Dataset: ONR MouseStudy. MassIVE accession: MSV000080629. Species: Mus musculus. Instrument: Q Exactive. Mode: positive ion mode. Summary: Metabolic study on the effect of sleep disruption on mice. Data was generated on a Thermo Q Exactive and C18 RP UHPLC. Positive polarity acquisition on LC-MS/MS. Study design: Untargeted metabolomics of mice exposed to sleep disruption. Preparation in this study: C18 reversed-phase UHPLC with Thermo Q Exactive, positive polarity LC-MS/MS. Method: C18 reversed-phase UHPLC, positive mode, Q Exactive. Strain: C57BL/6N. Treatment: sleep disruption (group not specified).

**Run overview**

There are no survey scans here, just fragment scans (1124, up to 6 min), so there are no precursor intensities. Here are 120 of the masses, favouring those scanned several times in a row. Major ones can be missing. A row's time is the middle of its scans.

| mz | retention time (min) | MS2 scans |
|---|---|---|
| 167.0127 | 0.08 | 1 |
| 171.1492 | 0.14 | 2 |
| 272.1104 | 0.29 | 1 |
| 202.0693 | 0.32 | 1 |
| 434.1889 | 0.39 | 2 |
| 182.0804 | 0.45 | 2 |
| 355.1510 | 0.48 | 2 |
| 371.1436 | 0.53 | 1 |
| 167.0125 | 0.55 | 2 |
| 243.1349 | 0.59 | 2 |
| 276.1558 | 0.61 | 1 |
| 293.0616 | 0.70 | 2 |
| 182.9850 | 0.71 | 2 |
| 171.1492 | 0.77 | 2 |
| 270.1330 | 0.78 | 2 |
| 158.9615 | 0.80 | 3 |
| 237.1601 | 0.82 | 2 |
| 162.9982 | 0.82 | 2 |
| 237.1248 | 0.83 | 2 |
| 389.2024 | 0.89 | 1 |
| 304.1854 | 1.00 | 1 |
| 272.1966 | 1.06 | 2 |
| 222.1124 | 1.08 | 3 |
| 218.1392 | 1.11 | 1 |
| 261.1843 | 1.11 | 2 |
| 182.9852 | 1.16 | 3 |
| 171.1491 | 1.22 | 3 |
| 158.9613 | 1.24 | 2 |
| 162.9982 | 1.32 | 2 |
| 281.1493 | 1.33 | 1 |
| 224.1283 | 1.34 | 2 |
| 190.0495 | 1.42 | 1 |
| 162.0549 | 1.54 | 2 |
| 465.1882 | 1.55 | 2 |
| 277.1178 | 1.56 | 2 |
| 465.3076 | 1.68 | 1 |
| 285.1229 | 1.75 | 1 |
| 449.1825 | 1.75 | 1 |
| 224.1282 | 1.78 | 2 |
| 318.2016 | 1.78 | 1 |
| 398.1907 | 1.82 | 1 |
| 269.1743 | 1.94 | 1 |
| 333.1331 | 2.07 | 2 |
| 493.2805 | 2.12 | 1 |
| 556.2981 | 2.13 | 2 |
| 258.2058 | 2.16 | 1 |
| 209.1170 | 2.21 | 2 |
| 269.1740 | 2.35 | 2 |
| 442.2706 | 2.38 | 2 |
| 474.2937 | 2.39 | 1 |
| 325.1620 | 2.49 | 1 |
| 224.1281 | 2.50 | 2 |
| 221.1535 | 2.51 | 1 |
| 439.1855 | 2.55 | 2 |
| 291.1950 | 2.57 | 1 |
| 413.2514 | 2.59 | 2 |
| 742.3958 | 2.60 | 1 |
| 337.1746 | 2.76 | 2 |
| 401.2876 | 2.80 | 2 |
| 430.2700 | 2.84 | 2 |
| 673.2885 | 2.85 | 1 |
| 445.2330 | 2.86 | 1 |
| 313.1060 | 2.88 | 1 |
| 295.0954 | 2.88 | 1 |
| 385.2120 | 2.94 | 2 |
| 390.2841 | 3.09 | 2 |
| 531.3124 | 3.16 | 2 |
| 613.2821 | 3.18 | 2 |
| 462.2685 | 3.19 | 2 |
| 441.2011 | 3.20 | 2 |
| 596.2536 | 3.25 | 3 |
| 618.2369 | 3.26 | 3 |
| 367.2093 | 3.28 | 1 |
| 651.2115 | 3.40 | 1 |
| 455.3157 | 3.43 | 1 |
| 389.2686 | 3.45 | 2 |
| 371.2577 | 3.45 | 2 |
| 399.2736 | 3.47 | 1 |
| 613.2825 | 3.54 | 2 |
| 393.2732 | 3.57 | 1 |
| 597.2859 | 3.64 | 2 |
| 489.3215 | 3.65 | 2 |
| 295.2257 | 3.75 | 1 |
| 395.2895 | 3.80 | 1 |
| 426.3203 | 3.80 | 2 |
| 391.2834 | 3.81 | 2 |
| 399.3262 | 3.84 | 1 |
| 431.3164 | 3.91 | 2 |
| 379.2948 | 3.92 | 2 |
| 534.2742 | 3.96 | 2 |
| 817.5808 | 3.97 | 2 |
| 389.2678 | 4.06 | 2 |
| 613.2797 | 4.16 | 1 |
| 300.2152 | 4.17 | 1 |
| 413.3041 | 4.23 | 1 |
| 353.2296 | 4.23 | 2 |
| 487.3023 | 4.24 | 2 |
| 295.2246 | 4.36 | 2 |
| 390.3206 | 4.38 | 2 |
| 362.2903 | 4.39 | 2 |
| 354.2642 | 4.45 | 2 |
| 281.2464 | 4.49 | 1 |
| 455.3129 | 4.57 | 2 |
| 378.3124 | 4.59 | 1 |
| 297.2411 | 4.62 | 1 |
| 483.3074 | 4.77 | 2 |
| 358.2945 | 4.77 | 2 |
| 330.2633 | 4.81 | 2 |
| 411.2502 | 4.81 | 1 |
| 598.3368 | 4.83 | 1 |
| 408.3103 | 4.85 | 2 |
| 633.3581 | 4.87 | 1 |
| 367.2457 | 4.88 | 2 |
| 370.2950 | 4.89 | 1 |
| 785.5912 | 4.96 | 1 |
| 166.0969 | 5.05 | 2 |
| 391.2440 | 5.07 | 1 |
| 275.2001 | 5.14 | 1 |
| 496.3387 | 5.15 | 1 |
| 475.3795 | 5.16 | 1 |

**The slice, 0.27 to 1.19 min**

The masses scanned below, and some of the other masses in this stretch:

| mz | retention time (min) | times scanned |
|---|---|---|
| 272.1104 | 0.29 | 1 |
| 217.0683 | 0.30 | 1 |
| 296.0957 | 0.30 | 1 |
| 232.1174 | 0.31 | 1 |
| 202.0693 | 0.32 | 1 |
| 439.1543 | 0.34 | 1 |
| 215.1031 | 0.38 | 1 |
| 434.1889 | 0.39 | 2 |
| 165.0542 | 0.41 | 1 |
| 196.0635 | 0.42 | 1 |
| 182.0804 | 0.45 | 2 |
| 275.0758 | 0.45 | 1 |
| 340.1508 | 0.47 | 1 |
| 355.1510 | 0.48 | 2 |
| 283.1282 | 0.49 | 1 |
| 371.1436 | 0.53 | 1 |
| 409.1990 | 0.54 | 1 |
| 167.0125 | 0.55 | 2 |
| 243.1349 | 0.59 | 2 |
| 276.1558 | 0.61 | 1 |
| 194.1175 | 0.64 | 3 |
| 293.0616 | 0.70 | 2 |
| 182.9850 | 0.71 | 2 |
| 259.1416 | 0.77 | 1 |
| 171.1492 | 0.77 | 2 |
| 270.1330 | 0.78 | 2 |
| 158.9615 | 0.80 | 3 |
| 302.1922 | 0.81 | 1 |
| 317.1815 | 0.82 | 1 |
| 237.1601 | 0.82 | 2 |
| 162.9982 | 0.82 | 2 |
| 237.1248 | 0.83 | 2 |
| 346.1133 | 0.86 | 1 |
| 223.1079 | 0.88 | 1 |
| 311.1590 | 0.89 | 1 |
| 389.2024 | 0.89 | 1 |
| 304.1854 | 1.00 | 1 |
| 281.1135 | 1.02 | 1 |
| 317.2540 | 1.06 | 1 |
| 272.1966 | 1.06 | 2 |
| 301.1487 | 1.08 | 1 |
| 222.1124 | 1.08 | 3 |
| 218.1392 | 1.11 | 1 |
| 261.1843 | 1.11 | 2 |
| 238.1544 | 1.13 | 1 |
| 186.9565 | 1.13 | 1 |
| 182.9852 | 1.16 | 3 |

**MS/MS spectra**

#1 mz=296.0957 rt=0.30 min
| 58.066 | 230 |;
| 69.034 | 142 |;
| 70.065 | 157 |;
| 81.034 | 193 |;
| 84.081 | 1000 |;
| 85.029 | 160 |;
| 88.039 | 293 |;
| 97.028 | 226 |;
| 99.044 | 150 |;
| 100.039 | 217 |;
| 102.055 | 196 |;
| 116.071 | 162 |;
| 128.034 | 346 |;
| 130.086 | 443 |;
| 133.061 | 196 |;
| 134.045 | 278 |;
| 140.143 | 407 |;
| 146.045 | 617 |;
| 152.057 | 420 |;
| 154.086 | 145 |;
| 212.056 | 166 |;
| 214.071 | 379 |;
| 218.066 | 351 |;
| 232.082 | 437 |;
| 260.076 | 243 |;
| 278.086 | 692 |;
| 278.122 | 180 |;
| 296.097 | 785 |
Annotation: Ion C10H18NO9+, likely [M+H]+ of C10H17NO9; structure open. Estimated probability 0.96.
Structure candidates for C10H17NO9 [M+H]+, most likely first:
- O=C(O)CC(NCC1(O)OC(CO)C(O)C1O)C(=O)O: 20%
- O=C(O)CC(NCC(=O)C(O)C(O)C(O)CO)C(=O)O: 10%
- not listed: 70%
Fragment ions:
- 58.066 = C3H8N+
- 69.034 = C4H5O+
- 70.065 = C4H8N+
- 81.034 = C5H5O+
- 84.081 = C5H10N+
- 85.029 = C4H5O2+
- 88.039 = C3H6NO2+
- 97.028 = C5H5O2+
- 99.044 = C5H7O2+
- 100.039 = C4H6NO2+
- 102.055 = C4H8NO2+
- 116.071 = C5H10NO2+
- 128.034 = C5H6NO3+
- 130.086 = C6H12NO2+
- 134.045 = C4H8NO4+
- 146.045 = C5H8NO4+
- 154.086 = C8H12NO2+
- 212.056 = C9H10NO5+
- 214.071 = C9H12NO5+
- 218.066 = C8H12NO6+
- 232.082 = C9H14NO6+
- 260.076 = C10H14NO7+
- 278.086 = C10H16NO8+
- 296.097 = C10H18NO9+ precursor

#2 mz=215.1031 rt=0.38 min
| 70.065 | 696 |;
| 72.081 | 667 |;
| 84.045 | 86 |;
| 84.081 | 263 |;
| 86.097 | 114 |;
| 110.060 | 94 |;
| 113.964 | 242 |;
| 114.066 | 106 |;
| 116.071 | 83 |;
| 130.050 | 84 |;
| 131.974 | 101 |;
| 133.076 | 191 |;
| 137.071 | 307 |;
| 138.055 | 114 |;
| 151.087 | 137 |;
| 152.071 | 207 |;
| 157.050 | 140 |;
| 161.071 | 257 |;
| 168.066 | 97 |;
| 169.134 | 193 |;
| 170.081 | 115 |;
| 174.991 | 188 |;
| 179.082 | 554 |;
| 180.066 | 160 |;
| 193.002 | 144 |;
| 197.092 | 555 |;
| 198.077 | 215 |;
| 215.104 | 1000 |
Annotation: Ion C9H15N2O4+, likely [M+H]+ of C9H14N2O4; structure open. Estimated probability 0.91.
Fragment ions:
- 70.065 = C4H8N+
- 72.081 = C4H10N+
- 84.045 = C4H6NO+
- 84.081 = C5H10N+
- 86.097 = C5H12N+
- 110.060 = C6H8NO+
- 116.071 = C5H10NO2+
- 130.050 = C5H8NO3+
- 133.076 = C8H9N2+
- 137.071 = C7H9N2O+
- 138.055 = C7H8NO2+
- 151.087 = C8H11N2O+
- 152.071 = C8H10NO2+
- 157.050 = C7H9O4+
- 161.071 = C9H9N2O+
- 168.066 = C8H10NO3+
- 170.081 = C8H12NO3+
- 179.082 = C9H11N2O2+
- 180.066 = C9H10NO3+
- 197.092 = C9H13N2O3+
- 198.077 = C9H12NO4+
- 215.104 = C9H15N2O4+ precursor

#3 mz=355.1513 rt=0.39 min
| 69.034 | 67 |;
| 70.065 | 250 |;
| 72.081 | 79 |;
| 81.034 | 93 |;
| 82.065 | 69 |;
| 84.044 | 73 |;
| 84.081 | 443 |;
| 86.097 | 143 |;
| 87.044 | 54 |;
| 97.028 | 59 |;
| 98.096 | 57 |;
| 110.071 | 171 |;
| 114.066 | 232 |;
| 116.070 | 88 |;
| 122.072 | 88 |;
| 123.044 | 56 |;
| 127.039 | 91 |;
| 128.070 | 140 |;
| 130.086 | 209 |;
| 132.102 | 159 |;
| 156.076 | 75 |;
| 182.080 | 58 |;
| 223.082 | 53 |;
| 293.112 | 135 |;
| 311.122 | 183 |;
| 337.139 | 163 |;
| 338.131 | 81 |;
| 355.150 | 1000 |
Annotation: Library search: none. Formula candidates: C16H23N2O7+, score 0.13. By mass alone: 116.070 C5H10NO2+, 98.096 C6H12N+, 87.044 C4H7O2+, 86.097 C5H12N+, 84.081 C5H10N+, 84.044 C4H6NO+, 82.065 C5H8N+, 72.081 C4H10N+, 70.065 C4H8N+.

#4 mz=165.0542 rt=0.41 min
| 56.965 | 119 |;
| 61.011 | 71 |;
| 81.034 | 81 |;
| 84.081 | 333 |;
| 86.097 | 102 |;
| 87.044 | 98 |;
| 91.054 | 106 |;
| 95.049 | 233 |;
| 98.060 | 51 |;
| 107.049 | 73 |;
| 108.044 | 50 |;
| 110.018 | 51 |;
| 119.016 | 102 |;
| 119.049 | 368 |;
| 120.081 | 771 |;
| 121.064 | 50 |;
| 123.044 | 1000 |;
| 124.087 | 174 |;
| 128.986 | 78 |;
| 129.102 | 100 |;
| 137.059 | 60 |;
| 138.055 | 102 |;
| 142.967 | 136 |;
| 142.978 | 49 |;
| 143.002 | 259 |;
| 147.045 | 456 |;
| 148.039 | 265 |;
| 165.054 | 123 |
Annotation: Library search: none. Formula: undetermined. Mass differences fit C2H2O to 123.044, CH2O2 to 119.049, C2H2O3 to 91.054. By mass alone: 91.054 C7H7+, 87.044 C4H7O2+, 86.097 C5H12N+.

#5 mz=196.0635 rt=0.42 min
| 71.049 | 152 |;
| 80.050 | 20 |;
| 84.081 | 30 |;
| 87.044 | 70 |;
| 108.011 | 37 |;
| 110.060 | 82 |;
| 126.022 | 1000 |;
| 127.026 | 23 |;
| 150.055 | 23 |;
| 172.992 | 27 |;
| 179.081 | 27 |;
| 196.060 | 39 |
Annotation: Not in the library, but it fragments like Tau-C5:0 (CCCCC(=O)NCCS(=O)(=O)O) offset by -14.0157 = -CH2. (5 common, 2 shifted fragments) So [M+H]+ of C6H13NO4S. The link is tentative.
Fragment ions:
- 71.049 = C4H7O+
- 84.081 = C5H10N+
- 108.011 = C2H6NO2S+
- 110.060 = C6H8NO+
- 126.022 = C2H8NO3S+

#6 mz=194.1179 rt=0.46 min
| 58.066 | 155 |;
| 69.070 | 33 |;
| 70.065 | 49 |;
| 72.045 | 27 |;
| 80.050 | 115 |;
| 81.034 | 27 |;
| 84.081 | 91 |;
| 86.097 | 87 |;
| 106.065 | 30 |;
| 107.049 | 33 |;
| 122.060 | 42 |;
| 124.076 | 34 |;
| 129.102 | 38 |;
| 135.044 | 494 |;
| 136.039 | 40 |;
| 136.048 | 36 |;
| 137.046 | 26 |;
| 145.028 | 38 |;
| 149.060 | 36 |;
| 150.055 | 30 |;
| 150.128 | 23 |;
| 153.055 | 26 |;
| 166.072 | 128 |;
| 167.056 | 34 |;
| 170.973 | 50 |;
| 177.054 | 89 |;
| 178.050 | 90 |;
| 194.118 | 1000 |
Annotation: Ion C11H16NO2+, likely [M+H]+ of C11H15NO2; structure open. Estimated probability 0.79.
Fragment ions:
- 58.066 = C3H8N+
- 69.070 = C5H9+
- 70.065 = C4H8N+
- 72.045 = C3H6NO+
- 80.050 = C5H6N+
- 81.034 = C5H5O+
- 84.081 = C5H10N+
- 86.097 = C5H12N+
- 106.065 = C7H8N+
- 107.049 = C7H7O+
- 122.060 = C7H8NO+
- 124.076 = C7H10NO+
- 135.044 = C8H7O2+
- 136.039 = C7H6NO2+
- 149.060 = C9H9O2+
- 150.055 = C8H8NO2+
- 150.128 = C10H16N+
- 194.118 = C11H16NO2+ precursor

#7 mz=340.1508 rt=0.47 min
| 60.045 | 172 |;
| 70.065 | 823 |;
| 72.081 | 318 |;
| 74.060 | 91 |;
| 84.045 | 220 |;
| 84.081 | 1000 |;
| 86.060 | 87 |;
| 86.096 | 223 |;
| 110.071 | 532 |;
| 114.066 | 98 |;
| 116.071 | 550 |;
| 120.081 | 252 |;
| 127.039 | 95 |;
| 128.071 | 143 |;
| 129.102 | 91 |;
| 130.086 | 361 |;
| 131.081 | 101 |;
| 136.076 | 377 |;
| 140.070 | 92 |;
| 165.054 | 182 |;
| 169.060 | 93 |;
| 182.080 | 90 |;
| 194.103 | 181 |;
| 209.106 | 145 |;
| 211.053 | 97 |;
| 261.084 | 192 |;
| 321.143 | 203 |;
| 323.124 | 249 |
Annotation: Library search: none. Formula candidates: C13H27NO7P+, score 0.48; C15H22N3O6+, score 0.46. Mass differences fit NH3 to 323.124. By mass alone: 120.081 C8H10N+, 116.071 C5H10NO2+, 86.096 C5H12N+, 86.060 C4H8NO+, 84.081 C5H10N+, 84.045 C4H6NO+, 74.060 C3H8NO+, 72.081 C4H10N+, 70.065 C4H8N+, 60.045 C2H6NO+.

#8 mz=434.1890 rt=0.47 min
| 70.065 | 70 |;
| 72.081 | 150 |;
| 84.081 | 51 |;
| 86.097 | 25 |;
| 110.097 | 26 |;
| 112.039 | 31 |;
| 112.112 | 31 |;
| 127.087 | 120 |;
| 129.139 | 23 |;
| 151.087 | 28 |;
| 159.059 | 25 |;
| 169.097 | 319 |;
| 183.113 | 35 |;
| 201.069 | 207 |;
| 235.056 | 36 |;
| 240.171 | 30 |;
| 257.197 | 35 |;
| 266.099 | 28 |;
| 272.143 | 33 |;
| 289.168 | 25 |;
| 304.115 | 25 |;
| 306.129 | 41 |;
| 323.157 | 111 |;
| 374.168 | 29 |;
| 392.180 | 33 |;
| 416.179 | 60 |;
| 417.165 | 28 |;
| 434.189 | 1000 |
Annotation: Ion C17H32N5O4S2+, likely [M+H]+ of C17H31N5O4S2; structure open. Estimated probability 0.87. Likely class: Carboxylic acids and derivatives.
Fragment ions:
- 70.065 = C4H8N+
- 72.081 = C4H10N+
- 84.081 = C5H10N+
- 86.097 = C5H12N+
- 110.097 = C7H12N+
- 112.039 = C5H6NO2+
- 112.112 = C7H14N+
- 127.087 = C6H11N2O+
- 129.139 = C7H17N2+
- 151.087 = C8H11N2O+
- 159.059 = C6H11N2OS+
- 169.097 = C8H13N2O2+
- 183.113 = C9H15N2O2+
- 240.171 = C12H22N3O2+
- 257.197 = C12H25N4O2+
- 266.099 = C9H20N3O2S2+
- 272.143 = C12H22N3O2S+
- 304.115 = C12H22N3O2S2+
- 323.157 = C12H27N4O2S2+
- 374.168 = C15H28N5O2S2+
- 392.180 = C15H30N5O3S2+
- 416.179 = C17H30N5O3S2+
- 417.165 = C17H29N4O4S2+
- 434.189 = C17H32N5O4S2+ precursor

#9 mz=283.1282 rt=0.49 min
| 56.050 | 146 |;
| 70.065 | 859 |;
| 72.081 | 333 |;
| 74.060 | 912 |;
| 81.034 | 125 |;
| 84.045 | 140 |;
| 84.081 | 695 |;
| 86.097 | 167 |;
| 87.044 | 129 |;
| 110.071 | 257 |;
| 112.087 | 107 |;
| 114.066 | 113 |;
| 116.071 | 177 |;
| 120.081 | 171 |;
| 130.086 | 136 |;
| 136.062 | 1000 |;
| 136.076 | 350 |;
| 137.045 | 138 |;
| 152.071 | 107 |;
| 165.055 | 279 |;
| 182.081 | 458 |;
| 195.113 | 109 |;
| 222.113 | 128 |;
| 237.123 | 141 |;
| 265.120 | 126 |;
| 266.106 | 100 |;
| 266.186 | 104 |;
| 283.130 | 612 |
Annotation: Ion C13H19N2O5+, likely [M+H]+ of C13H18N2O5; structure open. Estimated probability 0.90. Likely class: Carboxylic acids and derivatives.
Structure candidates for C13H18N2O5 [M+H]+, most likely first:
- Thr-Tyr, CC(O)C(N)C(=O)NC(Cc1ccc(O)cc1)C(=O)O: 36%
- not listed: 64%
Fragment ions:
- 56.050 = C3H6N+
- 70.065 = C4H8N+
- 72.081 = C4H10N+
- 74.060 = C3H8NO+
- 81.034 = C5H5O+
- 84.045 = C4H6NO+
- 84.081 = C5H10N+
- 86.097 = C5H12N+
- 87.044 = C4H7O2+
- 116.071 = C5H10NO2+
- 120.081 = C8H10N+
- 130.086 = C6H12NO2+
- 136.076 = C8H10NO+
- 137.045 = C4H9O5+
- 152.071 = C8H10NO2+
- 165.055 = C9H9O3+
- 182.081 = C9H12NO3+
- 195.113 = C10H15N2O2+
- 222.113 = C12H16NO3+
- 237.123 = C12H17N2O3+
- 283.130 = C13H19N2O5+ precursor

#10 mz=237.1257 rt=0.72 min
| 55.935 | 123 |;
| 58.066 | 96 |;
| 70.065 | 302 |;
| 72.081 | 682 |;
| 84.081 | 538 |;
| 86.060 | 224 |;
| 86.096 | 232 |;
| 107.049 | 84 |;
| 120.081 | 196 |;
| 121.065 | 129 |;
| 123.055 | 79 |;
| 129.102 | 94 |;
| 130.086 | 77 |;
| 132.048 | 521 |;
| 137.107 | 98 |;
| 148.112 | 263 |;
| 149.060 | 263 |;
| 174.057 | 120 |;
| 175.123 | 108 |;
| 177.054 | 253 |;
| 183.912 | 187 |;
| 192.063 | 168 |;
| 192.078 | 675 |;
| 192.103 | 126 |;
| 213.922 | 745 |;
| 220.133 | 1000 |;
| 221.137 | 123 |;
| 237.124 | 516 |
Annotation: Ion formula probably C12H17N2O3+. Estimated probability 0.73.
Fragment ions:
- 58.066 = C3H8N+
- 70.065 = C4H8N+
- 72.081 = C4H10N+
- 84.081 = C5H10N+
- 86.060 = C4H8NO+
- 86.096 = C5H12N+
- 107.049 = C7H7O+
- 120.081 = C8H10N+
- 121.065 = C8H9O+
- 123.055 = C6H7N2O+
- 129.102 = C6H13N2O+
- 130.086 = C6H12NO2+
- 137.107 = C8H13N2+
- 148.112 = C10H14N+
- 149.060 = C9H9O2+
- 175.123 = C11H15N2+
- 177.054 = C10H9O3+
- 192.103 = C11H14NO2+
- 237.124 = C12H17N2O3+ precursor

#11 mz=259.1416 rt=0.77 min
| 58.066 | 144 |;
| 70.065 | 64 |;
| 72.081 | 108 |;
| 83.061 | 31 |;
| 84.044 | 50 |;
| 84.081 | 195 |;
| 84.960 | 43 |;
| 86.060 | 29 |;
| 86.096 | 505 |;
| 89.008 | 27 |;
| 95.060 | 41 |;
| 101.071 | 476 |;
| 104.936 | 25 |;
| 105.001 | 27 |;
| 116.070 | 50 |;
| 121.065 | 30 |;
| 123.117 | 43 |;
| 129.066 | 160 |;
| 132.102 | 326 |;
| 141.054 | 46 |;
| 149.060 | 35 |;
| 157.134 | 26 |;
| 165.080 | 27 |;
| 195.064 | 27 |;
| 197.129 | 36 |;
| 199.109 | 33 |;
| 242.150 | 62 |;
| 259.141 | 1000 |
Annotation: Ion C13H20N2NaO2+, likely [M+Na]+ of C13H20N2O2; structure open. Another ion of the same compound would help confirm this. Estimated probability 0.91.
Fragment ions:
- 58.066 = C3H8N+
- 70.065 = C4H8N+
- 72.081 = C4H10N+
- 83.061 = C4H7N2+
- 84.044 = C4H6NO+
- 84.081 = C5H10N+
- 86.060 = C4H8NO+
- 86.096 = C5H12N+
- 95.060 = C5H7N2+
- 101.071 = C4H9N2O+
- 116.070 = C5H10NO2+
- 121.065 = C8H9O+
- 123.117 = C9H15+
- 129.066 = C5H9N2O2+
- 132.102 = C6H14NO2+
- 149.060 = C9H9O2+
- 157.134 = C8H17N2O+
- 199.109 = C12H16NaO+
- 259.141 = C13H20N2NaO2+ precursor

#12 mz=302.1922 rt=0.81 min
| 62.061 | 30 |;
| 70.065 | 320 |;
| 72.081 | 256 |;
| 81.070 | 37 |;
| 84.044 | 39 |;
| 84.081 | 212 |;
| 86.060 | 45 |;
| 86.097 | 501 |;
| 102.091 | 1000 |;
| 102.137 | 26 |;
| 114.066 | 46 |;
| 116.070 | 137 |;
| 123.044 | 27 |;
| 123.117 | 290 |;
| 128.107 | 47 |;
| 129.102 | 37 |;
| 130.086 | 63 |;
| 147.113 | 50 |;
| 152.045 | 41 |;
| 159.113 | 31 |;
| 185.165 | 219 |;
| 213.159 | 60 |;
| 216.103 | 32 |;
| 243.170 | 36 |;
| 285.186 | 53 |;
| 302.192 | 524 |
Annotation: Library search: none. Formula: undetermined. By mass alone: 123.117 C9H15+, 86.097 C5H12N+, 84.081 C5H10N+, 72.081 C4H10N+, 70.065 C4H8N+.

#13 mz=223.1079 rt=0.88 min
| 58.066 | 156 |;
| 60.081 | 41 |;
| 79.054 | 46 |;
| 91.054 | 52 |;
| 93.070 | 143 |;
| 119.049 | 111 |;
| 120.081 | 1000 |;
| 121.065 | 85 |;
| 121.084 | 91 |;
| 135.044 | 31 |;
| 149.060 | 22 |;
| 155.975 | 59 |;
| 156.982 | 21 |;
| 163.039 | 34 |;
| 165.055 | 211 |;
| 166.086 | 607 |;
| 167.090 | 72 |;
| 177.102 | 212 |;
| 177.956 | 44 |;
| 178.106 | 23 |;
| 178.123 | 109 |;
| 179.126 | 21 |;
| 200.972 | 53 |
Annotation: Ion C11H15N2O3+, likely [M+H]+ of C11H14N2O3; structure open. Estimated probability 0.77.
Structure candidates for C11H14N2O3 [M+H]+, most likely first:
- Glycyl-phenylalanine, NCC(=O)NC(Cc1ccccc1)C(=O)O: 11%
- not listed: 89%
Fragment ions:
- 58.066 = C3H8N+
- 60.081 = C3H10N+
- 79.054 = C6H7+
- 91.054 = C7H7+
- 93.070 = C7H9+
- 119.049 = C8H7O+
- 120.081 = C8H10N+
- 121.065 = C8H9O+
- 165.055 = C9H9O3+
- 166.086 = C9H12NO2+
- 177.102 = C10H13N2O+

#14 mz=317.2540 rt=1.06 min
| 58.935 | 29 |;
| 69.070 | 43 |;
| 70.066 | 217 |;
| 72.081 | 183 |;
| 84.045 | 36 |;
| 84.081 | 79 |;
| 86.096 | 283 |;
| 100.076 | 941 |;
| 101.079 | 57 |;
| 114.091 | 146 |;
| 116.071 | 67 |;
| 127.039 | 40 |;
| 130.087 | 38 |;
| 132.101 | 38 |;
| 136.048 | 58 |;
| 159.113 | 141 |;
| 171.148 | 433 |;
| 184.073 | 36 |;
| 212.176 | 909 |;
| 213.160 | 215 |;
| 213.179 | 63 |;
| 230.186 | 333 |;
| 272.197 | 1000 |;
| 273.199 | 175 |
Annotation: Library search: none. Formula candidates: C15H33N4O3+, score 0.14. Mass differences fit C2H7N to 272.197. By mass alone: 116.071 C5H10NO2+, 86.096 C5H12N+, 84.081 C5H10N+, 72.081 C4H10N+, 70.066 C4H8N+.

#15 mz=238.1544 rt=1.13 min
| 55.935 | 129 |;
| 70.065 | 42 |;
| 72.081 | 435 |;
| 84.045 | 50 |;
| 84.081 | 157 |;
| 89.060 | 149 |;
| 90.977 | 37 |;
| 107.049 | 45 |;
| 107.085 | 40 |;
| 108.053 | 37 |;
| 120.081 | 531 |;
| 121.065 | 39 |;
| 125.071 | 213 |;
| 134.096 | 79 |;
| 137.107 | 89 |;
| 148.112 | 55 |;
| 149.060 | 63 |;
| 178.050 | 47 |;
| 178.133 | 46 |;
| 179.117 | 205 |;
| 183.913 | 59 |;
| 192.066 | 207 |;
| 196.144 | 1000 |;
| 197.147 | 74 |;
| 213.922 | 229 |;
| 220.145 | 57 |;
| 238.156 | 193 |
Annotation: Ion C12H20N3O2+, likely [M+H]+ of C12H19N3O2; structure open. Estimated probability 0.77.
Fragment ions:
- 70.065 = C4H8N+
- 72.081 = C4H10N+
- 84.045 = C4H6NO+
- 84.081 = C5H10N+
- 107.049 = C7H7O+
- 107.085 = C8H11+
- 120.081 = C8H10N+
- 125.071 = C6H9N2O+
- 134.096 = C9H12N+
- 137.107 = C8H13N2+
- 148.112 = C10H14N+
- 149.060 = C9H9O2+
- 178.133 = C10H16N3+
- 179.117 = C10H15N2O+
- 196.144 = C10H18N3O+
- 220.145 = C12H18N3O+
- 238.156 = C12H20N3O2+ precursor

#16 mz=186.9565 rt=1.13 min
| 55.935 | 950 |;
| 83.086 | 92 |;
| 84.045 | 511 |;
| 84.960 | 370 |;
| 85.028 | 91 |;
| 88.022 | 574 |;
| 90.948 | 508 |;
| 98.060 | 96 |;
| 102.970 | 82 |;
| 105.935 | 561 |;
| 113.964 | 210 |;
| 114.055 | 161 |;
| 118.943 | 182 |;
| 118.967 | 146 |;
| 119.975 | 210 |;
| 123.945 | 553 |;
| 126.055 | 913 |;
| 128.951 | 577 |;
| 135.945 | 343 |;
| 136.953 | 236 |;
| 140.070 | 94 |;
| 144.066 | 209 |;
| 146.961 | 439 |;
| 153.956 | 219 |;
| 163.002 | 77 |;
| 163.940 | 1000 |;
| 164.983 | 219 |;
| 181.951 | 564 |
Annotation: Reads as inorganic or metal-containing ion. Estimated probability 0.80.

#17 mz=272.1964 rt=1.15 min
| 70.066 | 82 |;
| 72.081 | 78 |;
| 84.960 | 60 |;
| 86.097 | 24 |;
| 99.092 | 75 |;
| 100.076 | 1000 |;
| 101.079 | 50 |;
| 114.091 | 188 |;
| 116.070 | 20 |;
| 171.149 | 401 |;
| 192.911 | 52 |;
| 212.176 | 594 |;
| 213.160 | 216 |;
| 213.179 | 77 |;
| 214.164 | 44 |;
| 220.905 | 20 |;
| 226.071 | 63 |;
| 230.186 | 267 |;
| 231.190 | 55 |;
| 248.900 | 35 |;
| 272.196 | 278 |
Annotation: [M+H]+ of C13H25N3O3; best candidate, uncertain: N-[4-[3-acetamidopropyl(acetyl)amino]butyl]acetamide, CC(=O)NCCCCN(CCCNC(C)=O)C(C)=O. Estimated probability 0.56. Likely class: Carboxylic acids and derivatives.
Structure candidates for C13H25N3O3 [M+H]+, most likely first:
- N-[4-[3-acetamidopropyl(acetyl)amino]butyl]acetamide, CC(=O)NCCCCN(CCCNC(C)=O)C(C)=O: 56%
- not listed: 44%
Fragment ions:
- 70.066 = C4H8N+
- 72.081 = C4H10N+
- 99.092 = C5H11N2+
- 100.076 = C5H10NO+
- 114.091 = C6H12NO+
- 171.149 = C9H19N2O+
- 212.176 = C11H22N3O+
- 213.160 = C11H21N2O2+
- 230.186 = C11H24N3O2+
- 272.196 = C13H26N3O3+ precursor

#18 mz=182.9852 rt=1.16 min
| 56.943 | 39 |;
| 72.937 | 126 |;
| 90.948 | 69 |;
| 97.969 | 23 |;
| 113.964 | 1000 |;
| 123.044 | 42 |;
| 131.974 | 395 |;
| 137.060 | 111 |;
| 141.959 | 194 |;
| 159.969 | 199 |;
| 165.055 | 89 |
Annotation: Reads as inorganic or metal-containing ion. Estimated probability 0.80.

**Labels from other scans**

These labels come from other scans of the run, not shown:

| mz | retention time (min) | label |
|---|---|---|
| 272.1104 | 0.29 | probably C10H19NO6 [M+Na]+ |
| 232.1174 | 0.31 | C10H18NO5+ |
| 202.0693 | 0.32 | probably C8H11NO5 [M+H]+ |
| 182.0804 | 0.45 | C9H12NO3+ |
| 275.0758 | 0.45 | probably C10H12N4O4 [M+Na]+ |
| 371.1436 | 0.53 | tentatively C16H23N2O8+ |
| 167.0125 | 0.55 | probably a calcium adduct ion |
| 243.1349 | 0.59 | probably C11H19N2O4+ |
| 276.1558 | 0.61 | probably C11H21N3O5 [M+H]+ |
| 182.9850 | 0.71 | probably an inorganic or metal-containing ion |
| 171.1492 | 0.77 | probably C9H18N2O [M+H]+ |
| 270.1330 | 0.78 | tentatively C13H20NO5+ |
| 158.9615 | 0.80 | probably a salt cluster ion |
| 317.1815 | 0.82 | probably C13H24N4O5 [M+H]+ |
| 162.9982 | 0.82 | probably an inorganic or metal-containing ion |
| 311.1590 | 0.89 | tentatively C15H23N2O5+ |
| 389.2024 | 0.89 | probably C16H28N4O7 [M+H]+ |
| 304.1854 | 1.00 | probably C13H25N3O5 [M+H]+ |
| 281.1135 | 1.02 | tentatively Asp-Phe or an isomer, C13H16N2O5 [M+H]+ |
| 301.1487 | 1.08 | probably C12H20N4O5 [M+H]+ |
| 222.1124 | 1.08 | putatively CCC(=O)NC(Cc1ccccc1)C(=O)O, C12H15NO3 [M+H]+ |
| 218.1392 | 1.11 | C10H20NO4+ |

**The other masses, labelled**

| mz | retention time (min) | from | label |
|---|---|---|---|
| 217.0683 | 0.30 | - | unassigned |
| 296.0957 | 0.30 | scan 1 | probably C10H17NO9 [M+H]+ |
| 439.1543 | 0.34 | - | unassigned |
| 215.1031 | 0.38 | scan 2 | probably C9H14N2O4 [M+H]+ |
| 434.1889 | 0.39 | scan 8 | probably C17H31N5O4S2 [M+H]+ |
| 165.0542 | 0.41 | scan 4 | unassigned |
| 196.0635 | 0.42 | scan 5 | probably C6H13NO4S [M+H]+ |
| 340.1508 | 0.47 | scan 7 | unassigned |
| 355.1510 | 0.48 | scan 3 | unassigned |
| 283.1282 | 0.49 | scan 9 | probably C13H18N2O5 [M+H]+ |
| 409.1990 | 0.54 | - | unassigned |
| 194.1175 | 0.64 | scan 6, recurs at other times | probably C11H15NO2 [M+H]+ (perhaps background, or a peak's tail) |
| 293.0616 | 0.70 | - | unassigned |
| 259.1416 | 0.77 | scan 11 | probably C13H20N2O2 [M+Na]+ |
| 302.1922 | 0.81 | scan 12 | unassigned |
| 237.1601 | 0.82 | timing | probably [M+H]+ of the molecule that gives 259.1416 (C13H20N2O2) |
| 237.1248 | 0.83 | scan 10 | tentatively C12H17N2O3+ |
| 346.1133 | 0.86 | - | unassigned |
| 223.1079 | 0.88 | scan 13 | probably C11H14N2O3 [M+H]+ |
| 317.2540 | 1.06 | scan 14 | unassigned |
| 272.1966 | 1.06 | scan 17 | tentatively N-[4-[3-acetamidopropyl(acetyl)amino]butyl]acetamide, C13H25N3O3 [M+H]+ |
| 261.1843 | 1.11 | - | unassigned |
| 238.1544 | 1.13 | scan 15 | probably C12H19N3O2 [M+H]+ |
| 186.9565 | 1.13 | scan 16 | probably an inorganic or metal-containing ion |
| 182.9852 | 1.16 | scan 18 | probably an inorganic or metal-containing ion |

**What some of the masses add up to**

- At 0.77 min, 2 masses probably come from one molecule, C13H20N2O2: 259.1416 [M+Na]+ and 237.1601 [M+H]+.